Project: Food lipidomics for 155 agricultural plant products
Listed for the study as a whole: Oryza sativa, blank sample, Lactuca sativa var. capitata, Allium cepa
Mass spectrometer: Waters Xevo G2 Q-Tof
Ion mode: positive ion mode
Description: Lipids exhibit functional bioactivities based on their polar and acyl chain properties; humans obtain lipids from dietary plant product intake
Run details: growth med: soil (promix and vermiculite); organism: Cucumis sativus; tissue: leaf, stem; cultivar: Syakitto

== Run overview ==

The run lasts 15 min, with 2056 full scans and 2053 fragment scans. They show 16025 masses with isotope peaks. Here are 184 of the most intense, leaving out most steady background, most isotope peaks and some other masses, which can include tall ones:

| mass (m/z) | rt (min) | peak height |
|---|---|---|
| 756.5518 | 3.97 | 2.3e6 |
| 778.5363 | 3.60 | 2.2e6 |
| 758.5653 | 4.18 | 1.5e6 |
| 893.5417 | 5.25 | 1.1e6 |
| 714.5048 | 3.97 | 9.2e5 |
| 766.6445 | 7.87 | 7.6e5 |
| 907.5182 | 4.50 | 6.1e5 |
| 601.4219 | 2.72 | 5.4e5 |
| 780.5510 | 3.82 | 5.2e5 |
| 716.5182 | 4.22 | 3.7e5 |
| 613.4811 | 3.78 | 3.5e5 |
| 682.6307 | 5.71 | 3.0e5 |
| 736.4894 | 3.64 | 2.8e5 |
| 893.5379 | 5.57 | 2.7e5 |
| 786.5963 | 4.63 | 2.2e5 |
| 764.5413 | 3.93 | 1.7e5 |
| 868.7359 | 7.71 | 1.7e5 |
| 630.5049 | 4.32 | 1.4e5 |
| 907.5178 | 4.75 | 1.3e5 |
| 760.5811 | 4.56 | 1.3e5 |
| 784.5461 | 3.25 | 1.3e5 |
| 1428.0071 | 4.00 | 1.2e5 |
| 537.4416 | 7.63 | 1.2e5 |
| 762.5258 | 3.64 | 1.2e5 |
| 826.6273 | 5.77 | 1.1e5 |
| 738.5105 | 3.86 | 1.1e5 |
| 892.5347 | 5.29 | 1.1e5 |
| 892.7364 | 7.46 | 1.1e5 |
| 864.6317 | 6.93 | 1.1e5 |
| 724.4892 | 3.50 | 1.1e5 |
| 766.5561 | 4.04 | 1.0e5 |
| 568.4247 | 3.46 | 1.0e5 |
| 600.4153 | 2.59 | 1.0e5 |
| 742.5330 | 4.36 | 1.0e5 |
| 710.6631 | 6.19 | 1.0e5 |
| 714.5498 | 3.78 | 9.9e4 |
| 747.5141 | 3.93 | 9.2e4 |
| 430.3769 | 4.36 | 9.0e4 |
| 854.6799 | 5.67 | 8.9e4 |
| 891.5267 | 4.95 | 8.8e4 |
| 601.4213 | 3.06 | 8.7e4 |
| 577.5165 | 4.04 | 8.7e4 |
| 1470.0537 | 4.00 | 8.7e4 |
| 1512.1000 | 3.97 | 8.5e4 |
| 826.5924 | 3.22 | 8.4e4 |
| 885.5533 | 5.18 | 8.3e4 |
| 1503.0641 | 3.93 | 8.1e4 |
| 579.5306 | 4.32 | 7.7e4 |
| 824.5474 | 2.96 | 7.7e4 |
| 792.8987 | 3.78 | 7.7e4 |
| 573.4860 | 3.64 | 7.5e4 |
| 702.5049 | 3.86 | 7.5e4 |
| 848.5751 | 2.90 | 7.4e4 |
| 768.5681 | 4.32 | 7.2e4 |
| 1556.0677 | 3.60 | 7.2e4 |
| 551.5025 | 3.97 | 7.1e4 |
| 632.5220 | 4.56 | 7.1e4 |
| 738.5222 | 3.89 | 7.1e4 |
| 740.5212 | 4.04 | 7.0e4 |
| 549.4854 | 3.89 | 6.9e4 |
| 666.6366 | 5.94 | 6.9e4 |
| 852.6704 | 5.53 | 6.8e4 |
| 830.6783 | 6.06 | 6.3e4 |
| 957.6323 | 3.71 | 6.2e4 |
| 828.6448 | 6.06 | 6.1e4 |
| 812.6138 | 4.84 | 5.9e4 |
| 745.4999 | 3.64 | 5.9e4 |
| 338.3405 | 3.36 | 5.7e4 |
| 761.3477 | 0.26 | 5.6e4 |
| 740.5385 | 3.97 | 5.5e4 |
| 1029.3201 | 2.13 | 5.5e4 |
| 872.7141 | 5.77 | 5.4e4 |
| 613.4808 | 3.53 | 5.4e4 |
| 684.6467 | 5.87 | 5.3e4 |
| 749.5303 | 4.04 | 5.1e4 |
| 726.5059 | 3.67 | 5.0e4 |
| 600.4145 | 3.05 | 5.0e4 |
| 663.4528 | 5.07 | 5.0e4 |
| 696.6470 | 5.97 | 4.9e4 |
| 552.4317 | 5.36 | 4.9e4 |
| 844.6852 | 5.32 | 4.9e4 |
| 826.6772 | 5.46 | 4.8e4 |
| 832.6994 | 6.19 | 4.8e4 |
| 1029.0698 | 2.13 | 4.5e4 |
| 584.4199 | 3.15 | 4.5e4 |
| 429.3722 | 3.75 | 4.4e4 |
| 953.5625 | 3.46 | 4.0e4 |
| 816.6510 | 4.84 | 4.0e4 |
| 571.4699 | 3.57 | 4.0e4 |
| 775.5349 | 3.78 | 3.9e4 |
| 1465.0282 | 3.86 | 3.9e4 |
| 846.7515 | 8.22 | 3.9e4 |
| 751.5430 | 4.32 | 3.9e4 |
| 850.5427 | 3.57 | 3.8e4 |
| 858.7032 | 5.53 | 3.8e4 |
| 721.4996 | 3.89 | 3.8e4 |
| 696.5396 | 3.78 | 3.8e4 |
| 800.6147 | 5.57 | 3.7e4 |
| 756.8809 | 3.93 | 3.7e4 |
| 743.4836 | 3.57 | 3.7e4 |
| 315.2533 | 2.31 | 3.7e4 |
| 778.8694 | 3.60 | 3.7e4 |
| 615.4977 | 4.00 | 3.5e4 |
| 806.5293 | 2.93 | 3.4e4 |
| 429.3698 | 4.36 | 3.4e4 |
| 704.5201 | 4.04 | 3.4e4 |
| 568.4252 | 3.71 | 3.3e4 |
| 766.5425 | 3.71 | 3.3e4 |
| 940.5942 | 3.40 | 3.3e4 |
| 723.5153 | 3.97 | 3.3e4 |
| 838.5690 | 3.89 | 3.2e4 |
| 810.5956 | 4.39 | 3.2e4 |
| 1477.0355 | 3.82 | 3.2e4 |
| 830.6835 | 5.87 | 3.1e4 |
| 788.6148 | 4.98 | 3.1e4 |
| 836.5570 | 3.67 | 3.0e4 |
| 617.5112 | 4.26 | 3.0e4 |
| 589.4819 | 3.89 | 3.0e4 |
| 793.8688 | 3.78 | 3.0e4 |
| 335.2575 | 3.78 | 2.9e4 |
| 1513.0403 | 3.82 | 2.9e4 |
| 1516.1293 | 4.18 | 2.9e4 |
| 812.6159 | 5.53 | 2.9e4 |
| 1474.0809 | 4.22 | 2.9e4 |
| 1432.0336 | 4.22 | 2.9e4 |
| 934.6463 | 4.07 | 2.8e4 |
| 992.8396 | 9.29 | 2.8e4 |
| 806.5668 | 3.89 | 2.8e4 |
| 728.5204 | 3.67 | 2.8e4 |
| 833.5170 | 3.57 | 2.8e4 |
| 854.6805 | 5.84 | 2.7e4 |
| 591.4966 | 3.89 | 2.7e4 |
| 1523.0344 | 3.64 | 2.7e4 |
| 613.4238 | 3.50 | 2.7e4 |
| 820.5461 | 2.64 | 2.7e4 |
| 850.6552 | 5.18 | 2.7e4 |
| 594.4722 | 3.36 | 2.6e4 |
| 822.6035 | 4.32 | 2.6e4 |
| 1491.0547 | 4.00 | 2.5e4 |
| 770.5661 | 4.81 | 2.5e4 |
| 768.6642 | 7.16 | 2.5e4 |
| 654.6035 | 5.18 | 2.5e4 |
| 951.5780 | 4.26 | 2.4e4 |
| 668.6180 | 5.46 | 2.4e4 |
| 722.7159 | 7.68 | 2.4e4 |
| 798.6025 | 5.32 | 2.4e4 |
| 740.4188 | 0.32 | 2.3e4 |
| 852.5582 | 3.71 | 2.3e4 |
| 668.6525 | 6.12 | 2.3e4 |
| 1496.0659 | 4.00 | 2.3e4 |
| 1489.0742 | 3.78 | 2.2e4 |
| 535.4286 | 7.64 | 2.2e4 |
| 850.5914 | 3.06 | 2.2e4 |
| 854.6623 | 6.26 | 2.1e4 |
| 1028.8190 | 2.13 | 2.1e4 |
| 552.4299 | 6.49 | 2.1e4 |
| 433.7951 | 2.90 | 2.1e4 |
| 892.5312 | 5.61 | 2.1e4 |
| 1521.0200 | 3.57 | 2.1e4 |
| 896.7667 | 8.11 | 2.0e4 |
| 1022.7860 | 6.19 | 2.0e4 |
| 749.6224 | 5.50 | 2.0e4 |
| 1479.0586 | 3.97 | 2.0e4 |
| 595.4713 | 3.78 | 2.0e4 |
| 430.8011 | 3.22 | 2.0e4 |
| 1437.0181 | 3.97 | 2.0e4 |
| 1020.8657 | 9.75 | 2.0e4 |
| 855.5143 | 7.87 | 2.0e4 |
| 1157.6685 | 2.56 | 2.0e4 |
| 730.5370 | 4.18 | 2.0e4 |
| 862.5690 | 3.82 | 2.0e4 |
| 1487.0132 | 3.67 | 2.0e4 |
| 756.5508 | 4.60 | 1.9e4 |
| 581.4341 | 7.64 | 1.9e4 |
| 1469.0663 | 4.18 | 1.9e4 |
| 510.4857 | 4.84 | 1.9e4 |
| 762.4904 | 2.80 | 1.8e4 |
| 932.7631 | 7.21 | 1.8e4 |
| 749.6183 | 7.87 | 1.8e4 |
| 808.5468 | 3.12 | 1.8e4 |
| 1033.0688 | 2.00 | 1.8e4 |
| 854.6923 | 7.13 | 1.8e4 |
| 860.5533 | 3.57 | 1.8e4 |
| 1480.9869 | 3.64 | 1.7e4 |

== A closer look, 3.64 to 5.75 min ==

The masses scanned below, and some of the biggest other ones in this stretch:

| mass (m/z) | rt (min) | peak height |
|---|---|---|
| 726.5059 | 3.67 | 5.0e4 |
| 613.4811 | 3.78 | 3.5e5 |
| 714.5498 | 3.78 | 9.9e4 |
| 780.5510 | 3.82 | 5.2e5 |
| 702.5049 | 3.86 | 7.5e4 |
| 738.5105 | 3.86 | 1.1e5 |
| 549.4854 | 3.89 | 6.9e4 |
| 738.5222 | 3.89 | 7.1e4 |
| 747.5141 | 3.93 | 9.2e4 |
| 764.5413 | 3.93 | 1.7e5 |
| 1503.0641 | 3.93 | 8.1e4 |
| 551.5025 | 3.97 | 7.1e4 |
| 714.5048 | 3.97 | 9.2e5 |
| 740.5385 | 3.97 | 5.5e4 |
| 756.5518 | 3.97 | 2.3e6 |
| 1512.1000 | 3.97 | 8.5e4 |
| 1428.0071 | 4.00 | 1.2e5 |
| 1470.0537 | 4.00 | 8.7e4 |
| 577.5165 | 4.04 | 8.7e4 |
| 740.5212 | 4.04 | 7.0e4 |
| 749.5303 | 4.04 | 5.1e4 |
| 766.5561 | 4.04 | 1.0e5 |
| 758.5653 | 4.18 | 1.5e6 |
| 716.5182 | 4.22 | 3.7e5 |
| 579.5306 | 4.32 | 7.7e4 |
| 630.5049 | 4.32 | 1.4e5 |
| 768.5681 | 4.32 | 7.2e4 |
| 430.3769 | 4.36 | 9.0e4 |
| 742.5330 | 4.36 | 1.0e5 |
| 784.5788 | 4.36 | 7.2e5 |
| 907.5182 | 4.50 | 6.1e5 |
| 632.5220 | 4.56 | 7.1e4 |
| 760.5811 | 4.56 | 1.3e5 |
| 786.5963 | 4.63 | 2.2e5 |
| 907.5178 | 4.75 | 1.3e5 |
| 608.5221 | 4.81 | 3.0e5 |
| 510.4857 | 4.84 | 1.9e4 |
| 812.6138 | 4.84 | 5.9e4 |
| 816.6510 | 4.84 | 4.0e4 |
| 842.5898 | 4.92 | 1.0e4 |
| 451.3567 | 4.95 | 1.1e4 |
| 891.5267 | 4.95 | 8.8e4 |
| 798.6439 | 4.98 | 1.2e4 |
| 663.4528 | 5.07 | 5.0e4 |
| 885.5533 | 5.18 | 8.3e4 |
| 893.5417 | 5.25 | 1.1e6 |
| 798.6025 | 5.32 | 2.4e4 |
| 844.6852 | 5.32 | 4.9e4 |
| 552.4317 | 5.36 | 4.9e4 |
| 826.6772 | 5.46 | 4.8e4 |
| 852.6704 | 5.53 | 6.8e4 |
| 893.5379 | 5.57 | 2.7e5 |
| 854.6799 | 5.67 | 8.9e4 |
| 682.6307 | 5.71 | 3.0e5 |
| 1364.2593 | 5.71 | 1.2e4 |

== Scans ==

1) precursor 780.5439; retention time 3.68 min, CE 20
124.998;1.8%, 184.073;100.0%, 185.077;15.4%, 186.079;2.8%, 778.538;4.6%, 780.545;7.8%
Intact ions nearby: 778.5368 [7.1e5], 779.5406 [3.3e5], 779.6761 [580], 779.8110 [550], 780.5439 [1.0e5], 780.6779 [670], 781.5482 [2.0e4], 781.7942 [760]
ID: Likely formula C44H78NO8P ([M+H]+, ion C44H79NO8P+). This scan alone may not settle the call.
Fragment ions:
  184.073 C5H15NO4P+

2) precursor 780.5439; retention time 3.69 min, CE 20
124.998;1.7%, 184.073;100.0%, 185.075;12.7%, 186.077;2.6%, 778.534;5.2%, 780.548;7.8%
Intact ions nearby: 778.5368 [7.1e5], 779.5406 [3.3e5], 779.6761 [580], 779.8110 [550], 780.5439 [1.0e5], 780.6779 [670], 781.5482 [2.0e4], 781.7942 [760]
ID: Likely formula C44H78NO8P ([M+H]+, ion C44H79NO8P+). This scan alone may not settle the call.
Fragment ions:
  780.548 C44H79NO8P+ precursor
  184.073 C5H15NO4P+

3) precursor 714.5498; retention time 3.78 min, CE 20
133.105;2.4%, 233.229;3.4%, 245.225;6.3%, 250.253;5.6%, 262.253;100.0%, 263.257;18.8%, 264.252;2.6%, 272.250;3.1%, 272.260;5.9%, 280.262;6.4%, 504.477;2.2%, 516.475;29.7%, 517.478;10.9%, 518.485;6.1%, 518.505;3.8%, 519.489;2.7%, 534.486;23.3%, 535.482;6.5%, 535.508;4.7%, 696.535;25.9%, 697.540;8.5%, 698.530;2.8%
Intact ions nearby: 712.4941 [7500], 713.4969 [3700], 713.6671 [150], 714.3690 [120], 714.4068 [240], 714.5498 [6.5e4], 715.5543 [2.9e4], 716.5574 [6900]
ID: Tentatively the lipid HexCer 34:2;O3 (C40H75NO9, [M+H]+).
Fragment ions:
  696.535 C40H74NO8+
  535.508 C35H67O3+
  535.482 C38H63O+
  534.486 C34H64NO3+
  516.475 C34H62NO2+
  280.262 C18H34NO+
  272.260 C16H34NO2+
  262.253 C18H32N+
  250.253 C17H32N+
  245.225 C18H29+

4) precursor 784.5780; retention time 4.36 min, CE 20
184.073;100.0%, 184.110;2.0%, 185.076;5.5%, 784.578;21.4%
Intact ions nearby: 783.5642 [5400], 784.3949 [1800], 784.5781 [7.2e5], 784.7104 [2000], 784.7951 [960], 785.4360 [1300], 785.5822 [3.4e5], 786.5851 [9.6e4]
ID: Likely formula C44H82NO8P ([M+H]+, ion C44H83NO8P+).
Fragment ions:
  784.578 C44H83NO8P+ precursor
  184.073 C5H15NO4P+

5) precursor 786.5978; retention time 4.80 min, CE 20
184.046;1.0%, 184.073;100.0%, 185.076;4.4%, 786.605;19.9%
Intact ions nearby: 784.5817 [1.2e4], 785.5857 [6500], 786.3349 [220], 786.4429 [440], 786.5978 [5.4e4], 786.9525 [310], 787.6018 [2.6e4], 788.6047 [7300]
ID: The ion is C44H85NO8P+. Likely class: Glycerophospholipids. This scan alone may not settle the call.
Fragment ions:
  786.605 C44H85NO8P+ precursor
  184.073 C5H15NO4P+

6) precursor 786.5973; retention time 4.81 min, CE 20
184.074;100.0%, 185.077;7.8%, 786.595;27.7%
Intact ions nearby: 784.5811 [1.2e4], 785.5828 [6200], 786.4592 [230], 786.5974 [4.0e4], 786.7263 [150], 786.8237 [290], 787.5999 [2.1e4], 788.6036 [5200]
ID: The ion is C44H85NO8P+. This scan alone may not settle the call.

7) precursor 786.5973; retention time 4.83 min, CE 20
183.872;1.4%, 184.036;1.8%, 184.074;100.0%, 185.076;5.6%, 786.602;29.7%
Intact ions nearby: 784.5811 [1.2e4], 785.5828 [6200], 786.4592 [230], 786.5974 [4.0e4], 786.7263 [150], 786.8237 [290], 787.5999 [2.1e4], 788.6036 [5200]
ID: The ion is C44H85NO8P+. This scan alone may not settle the call.
Fragment ions:
  786.602 C44H85NO8P+ precursor
  184.074 C5H15NO4P+

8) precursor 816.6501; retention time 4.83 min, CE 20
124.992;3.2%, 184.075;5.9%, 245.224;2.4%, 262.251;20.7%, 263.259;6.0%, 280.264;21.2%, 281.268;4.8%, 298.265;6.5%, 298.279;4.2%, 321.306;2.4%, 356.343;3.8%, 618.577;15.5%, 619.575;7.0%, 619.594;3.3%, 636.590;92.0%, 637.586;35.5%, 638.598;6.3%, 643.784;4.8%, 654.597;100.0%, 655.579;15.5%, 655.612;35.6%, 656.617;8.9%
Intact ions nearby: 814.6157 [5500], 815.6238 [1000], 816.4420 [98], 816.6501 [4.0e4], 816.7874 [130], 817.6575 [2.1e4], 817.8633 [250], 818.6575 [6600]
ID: Tentatively the lipid HexCer 40:1;O4 (C46H89NO10, [M+H]+).
Fragment ions:
  637.586 C44H77O2+
  636.590 C40H78NO4+
  619.575 C44H75O+
  618.577 C40H76NO3+
  280.264 C18H34NO+
  262.251 C18H32N+
  184.075 C12H10NO+

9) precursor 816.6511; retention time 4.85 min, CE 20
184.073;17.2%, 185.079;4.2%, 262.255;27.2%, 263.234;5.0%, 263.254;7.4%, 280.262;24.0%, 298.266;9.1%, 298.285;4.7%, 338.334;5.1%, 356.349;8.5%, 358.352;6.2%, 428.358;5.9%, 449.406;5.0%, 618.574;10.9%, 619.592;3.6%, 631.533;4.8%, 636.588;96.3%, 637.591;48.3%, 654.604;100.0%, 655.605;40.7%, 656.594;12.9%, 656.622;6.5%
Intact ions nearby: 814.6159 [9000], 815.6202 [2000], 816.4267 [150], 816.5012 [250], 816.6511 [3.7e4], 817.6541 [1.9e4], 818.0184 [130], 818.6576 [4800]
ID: Tentatively the lipid HexCer 40:1;O4 (C46H89NO10, [M+H]+).
Fragment ions:
  656.622 C40H82NO5+
  656.594 C43H78NO3+
  654.604 C40H80NO5+
  637.591 C44H77O2+
  636.588 C40H78NO4+
  356.349 C22H46NO2+
  280.262 C18H34NO+
  263.234 C18H31O+
  262.255 C18H32N+

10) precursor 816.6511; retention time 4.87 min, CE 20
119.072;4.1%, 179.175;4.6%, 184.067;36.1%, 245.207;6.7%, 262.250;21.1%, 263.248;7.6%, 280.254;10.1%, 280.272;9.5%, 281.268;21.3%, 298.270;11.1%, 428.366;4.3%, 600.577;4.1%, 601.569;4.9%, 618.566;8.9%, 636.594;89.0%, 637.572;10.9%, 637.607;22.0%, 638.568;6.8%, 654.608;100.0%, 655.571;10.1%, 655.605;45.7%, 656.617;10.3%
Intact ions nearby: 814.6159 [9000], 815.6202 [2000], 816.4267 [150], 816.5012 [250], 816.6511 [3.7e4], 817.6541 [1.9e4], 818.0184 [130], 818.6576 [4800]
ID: Best ion formula, uncertain: C46H90NO10+.
Fragment ions:
  656.617 C40H82NO5+
  655.605 C44H79O3+
  655.571 C43H75O4+
  654.608 C40H80NO5+
  638.568 C39H76NO5+
  637.607 C41H81O4+
  637.572 C40H77O5+
  636.594 C40H78NO4+
  618.566 C36H76NO6+
  262.250 C18H32N+
  119.072 C5H11O3+

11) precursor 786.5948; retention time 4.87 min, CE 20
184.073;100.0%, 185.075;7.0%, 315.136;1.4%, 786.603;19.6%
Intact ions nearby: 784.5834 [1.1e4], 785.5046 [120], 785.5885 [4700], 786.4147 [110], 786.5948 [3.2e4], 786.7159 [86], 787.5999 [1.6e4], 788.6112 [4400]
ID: Best ion formula, uncertain: C44H85NO8P+.
Fragment ions:
  786.603 C44H85NO8P+ precursor
  184.073 C5H15NO4P+

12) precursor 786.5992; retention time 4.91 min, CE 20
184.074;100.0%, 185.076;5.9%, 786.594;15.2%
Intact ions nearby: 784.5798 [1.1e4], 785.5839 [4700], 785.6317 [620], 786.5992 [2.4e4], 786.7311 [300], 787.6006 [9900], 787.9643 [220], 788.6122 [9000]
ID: The ion is C44H85NO8P+. Likely class: Glycerophospholipids. This scan alone may not settle the call.

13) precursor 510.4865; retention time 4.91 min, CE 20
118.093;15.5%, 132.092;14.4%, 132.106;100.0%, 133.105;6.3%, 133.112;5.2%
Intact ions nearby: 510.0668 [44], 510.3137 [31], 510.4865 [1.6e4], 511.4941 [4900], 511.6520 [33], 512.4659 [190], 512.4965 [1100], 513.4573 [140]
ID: The ion is C32H64NO3+. This scan alone may not settle the call. Much of the strong signal is not assigned to this ion.

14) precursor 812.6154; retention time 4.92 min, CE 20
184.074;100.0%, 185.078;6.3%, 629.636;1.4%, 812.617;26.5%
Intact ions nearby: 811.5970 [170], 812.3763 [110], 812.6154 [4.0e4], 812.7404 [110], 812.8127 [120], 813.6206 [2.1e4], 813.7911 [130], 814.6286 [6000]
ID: Likely formula C46H86NO8P ([M+H]+, ion C46H87NO8P+). Likely class: Glycerophospholipids.

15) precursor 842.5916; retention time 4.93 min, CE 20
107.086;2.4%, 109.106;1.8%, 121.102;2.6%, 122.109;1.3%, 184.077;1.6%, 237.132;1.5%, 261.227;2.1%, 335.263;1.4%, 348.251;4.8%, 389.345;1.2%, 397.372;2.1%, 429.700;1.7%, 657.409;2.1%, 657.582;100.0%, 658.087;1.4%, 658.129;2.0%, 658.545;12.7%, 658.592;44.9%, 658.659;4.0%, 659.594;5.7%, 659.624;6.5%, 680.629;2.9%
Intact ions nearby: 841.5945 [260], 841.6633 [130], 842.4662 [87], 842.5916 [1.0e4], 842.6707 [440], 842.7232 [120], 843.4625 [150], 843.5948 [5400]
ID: phosphatidylserine; PS 40:3; C46H84NO10P; [M+H]+. Only the total of carbons and double bonds is known.
Fragment ions:
  657.582 C43H77O4+

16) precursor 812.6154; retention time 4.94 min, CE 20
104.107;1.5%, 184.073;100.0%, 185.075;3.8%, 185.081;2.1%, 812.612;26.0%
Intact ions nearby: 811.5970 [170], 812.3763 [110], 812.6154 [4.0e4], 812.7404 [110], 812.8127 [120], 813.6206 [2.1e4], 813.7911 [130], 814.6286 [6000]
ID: Likely formula C46H86NO8P ([M+H]+, ion C46H87NO8P+). Likely class: Glycerophospholipids.
Fragment ions:
  812.612 C46H87NO8P+ precursor
  184.073 C5H15NO4P+

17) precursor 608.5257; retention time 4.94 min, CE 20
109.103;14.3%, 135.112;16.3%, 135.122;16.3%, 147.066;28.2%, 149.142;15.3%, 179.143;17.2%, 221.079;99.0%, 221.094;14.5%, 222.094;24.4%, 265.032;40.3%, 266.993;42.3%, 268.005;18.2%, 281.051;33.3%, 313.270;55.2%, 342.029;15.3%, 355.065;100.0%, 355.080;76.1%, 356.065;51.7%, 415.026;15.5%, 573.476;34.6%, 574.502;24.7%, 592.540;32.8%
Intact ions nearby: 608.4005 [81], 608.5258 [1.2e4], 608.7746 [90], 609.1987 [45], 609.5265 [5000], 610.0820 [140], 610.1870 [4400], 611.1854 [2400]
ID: Best ion formula, uncertain: C37H70NO5+. Much of the strong signal is not assigned to this ion.

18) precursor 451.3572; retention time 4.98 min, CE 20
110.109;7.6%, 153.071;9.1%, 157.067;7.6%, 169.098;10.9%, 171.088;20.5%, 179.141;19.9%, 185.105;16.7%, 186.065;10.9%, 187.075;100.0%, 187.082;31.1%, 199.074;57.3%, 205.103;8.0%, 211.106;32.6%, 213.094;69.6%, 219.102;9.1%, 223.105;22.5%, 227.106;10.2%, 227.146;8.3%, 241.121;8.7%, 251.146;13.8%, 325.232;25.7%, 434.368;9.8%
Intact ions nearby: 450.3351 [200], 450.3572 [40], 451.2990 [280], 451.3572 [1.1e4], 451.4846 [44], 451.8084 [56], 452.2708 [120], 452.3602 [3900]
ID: Best ion formula, uncertain: C31H47O2+. Much of the strong signal is not assigned to this ion.

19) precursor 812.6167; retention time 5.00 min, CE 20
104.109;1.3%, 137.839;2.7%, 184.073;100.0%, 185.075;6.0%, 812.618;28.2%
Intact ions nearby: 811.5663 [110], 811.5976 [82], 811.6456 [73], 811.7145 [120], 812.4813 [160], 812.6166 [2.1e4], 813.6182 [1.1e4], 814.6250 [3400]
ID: Likely formula C46H86NO8P ([M+H]+, ion C46H87NO8P+).
Fragment ions:
  812.618 C46H87NO8P+ precursor
  184.073 C5H15NO4P+

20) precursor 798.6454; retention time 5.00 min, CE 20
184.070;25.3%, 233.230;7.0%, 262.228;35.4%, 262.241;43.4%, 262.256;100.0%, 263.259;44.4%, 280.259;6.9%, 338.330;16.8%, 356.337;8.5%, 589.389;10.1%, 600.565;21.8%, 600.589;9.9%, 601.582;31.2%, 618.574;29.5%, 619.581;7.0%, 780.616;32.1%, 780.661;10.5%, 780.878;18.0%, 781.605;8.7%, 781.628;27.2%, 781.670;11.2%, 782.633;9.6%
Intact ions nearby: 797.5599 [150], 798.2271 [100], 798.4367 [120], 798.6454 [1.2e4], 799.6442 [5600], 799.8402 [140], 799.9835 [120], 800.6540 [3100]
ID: Best ion formula, uncertain: C46H88NO9+. Much of the strong signal is not assigned to this ion.

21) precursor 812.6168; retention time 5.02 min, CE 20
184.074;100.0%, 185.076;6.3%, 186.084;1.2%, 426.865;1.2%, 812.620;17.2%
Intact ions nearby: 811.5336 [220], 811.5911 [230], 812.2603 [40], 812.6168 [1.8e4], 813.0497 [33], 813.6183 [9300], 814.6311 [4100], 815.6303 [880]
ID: Likely formula C46H86NO8P ([M+H]+, ion C46H87NO8P+).

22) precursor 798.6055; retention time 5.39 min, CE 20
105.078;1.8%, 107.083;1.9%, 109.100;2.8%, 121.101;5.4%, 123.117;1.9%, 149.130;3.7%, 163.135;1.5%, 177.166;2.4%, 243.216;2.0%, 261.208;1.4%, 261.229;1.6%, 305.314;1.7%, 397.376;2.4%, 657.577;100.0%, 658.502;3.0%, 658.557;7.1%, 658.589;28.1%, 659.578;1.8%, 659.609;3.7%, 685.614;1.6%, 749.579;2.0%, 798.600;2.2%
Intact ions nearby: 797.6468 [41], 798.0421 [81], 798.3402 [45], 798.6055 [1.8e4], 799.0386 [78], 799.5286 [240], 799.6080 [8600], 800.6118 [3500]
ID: Likely formula C45H84NO8P ([M+H]+, ion C45H85NO8P+).
Fragment ions:
  798.600 C45H85NO8P+ precursor
  658.589 C39H81NO4P+
  121.101 C9H13+

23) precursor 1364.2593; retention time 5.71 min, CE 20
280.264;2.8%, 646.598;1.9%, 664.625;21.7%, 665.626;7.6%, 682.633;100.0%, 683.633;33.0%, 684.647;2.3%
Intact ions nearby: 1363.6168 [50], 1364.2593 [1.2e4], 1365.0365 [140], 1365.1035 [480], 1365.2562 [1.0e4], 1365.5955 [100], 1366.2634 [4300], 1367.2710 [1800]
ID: Best ion formula, uncertain: C84H167N2O10+. Much of the strong signal is not assigned to this ion.

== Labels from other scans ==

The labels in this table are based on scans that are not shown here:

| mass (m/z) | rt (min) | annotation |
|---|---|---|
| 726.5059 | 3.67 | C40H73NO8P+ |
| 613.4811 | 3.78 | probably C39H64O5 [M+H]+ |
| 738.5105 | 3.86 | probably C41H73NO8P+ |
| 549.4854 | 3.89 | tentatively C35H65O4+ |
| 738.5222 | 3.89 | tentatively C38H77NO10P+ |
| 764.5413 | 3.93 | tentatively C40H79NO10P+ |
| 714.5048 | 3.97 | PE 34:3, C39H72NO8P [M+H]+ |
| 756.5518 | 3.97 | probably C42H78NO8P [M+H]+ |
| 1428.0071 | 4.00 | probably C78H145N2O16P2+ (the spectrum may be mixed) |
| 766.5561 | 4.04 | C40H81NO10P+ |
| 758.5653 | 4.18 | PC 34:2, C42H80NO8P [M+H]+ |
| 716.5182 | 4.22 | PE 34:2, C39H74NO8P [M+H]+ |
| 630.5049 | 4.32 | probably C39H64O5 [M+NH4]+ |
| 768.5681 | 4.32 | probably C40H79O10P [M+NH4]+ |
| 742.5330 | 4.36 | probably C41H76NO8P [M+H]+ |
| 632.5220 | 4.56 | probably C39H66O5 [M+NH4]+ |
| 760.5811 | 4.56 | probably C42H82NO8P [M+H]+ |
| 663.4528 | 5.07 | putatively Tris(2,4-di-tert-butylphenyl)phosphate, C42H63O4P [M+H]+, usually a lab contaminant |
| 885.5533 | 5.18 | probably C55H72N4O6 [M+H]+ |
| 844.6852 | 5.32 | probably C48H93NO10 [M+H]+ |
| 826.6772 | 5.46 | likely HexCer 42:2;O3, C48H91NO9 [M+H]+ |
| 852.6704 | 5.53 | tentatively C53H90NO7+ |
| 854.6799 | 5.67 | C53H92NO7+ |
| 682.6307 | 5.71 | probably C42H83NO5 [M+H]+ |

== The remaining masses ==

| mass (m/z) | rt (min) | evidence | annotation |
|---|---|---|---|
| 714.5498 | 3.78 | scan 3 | tentatively HexCer 34:2;O3, C40H75NO9 [M+H]+ |
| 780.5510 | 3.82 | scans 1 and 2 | probably C44H78NO8P [M+H]+ |
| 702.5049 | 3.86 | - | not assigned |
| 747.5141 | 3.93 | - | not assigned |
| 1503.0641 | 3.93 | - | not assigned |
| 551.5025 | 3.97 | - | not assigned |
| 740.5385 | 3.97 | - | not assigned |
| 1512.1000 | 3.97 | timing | probably [2M+H]+ of the molecule that gives 756.5518 (C42H78NO8P) |
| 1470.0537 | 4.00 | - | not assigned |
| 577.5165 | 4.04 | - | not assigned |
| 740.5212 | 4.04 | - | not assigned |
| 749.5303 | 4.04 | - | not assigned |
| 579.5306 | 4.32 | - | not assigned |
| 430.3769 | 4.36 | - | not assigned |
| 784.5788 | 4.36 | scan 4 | probably C44H82NO8P [M+H]+ |
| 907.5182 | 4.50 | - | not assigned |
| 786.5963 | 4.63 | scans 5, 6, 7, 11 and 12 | probably C44H85NO8P+ |
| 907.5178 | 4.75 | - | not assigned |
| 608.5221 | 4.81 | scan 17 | tentatively C37H70NO5+ (the spectrum may be mixed) |
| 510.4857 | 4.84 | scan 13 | probably C32H64NO3+ (the spectrum may be mixed) |
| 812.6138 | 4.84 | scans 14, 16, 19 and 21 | probably C46H86NO8P [M+H]+ |
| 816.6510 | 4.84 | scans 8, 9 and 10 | tentatively HexCer 40:1;O4, C46H89NO10 [M+H]+ |
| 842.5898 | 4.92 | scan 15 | PS 40:3, C46H84NO10P [M+H]+ |
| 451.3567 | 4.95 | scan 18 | tentatively C31H47O2+ (the spectrum may be mixed) |
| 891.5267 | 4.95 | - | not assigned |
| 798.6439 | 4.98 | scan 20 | tentatively C46H88NO9+ (the spectrum may be mixed) |
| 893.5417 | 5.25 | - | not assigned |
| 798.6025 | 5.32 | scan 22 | probably C45H84NO8P [M+H]+ |
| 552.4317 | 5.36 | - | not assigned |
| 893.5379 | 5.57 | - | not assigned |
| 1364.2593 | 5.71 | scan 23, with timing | probably [2M+H]+ of the molecule that gives 682.6307 (C42H83NO5) |

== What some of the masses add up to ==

- At 3.97 min, 2 masses probably come from one molecule, C42H78NO8P: 756.5518 [M+H]+ and 1512.1000 [2M+H]+.
- At 5.71 min, 2 masses probably come from one molecule, C42H83NO5: 682.6307 [M+H]+ and 1364.2593 [2M+H]+.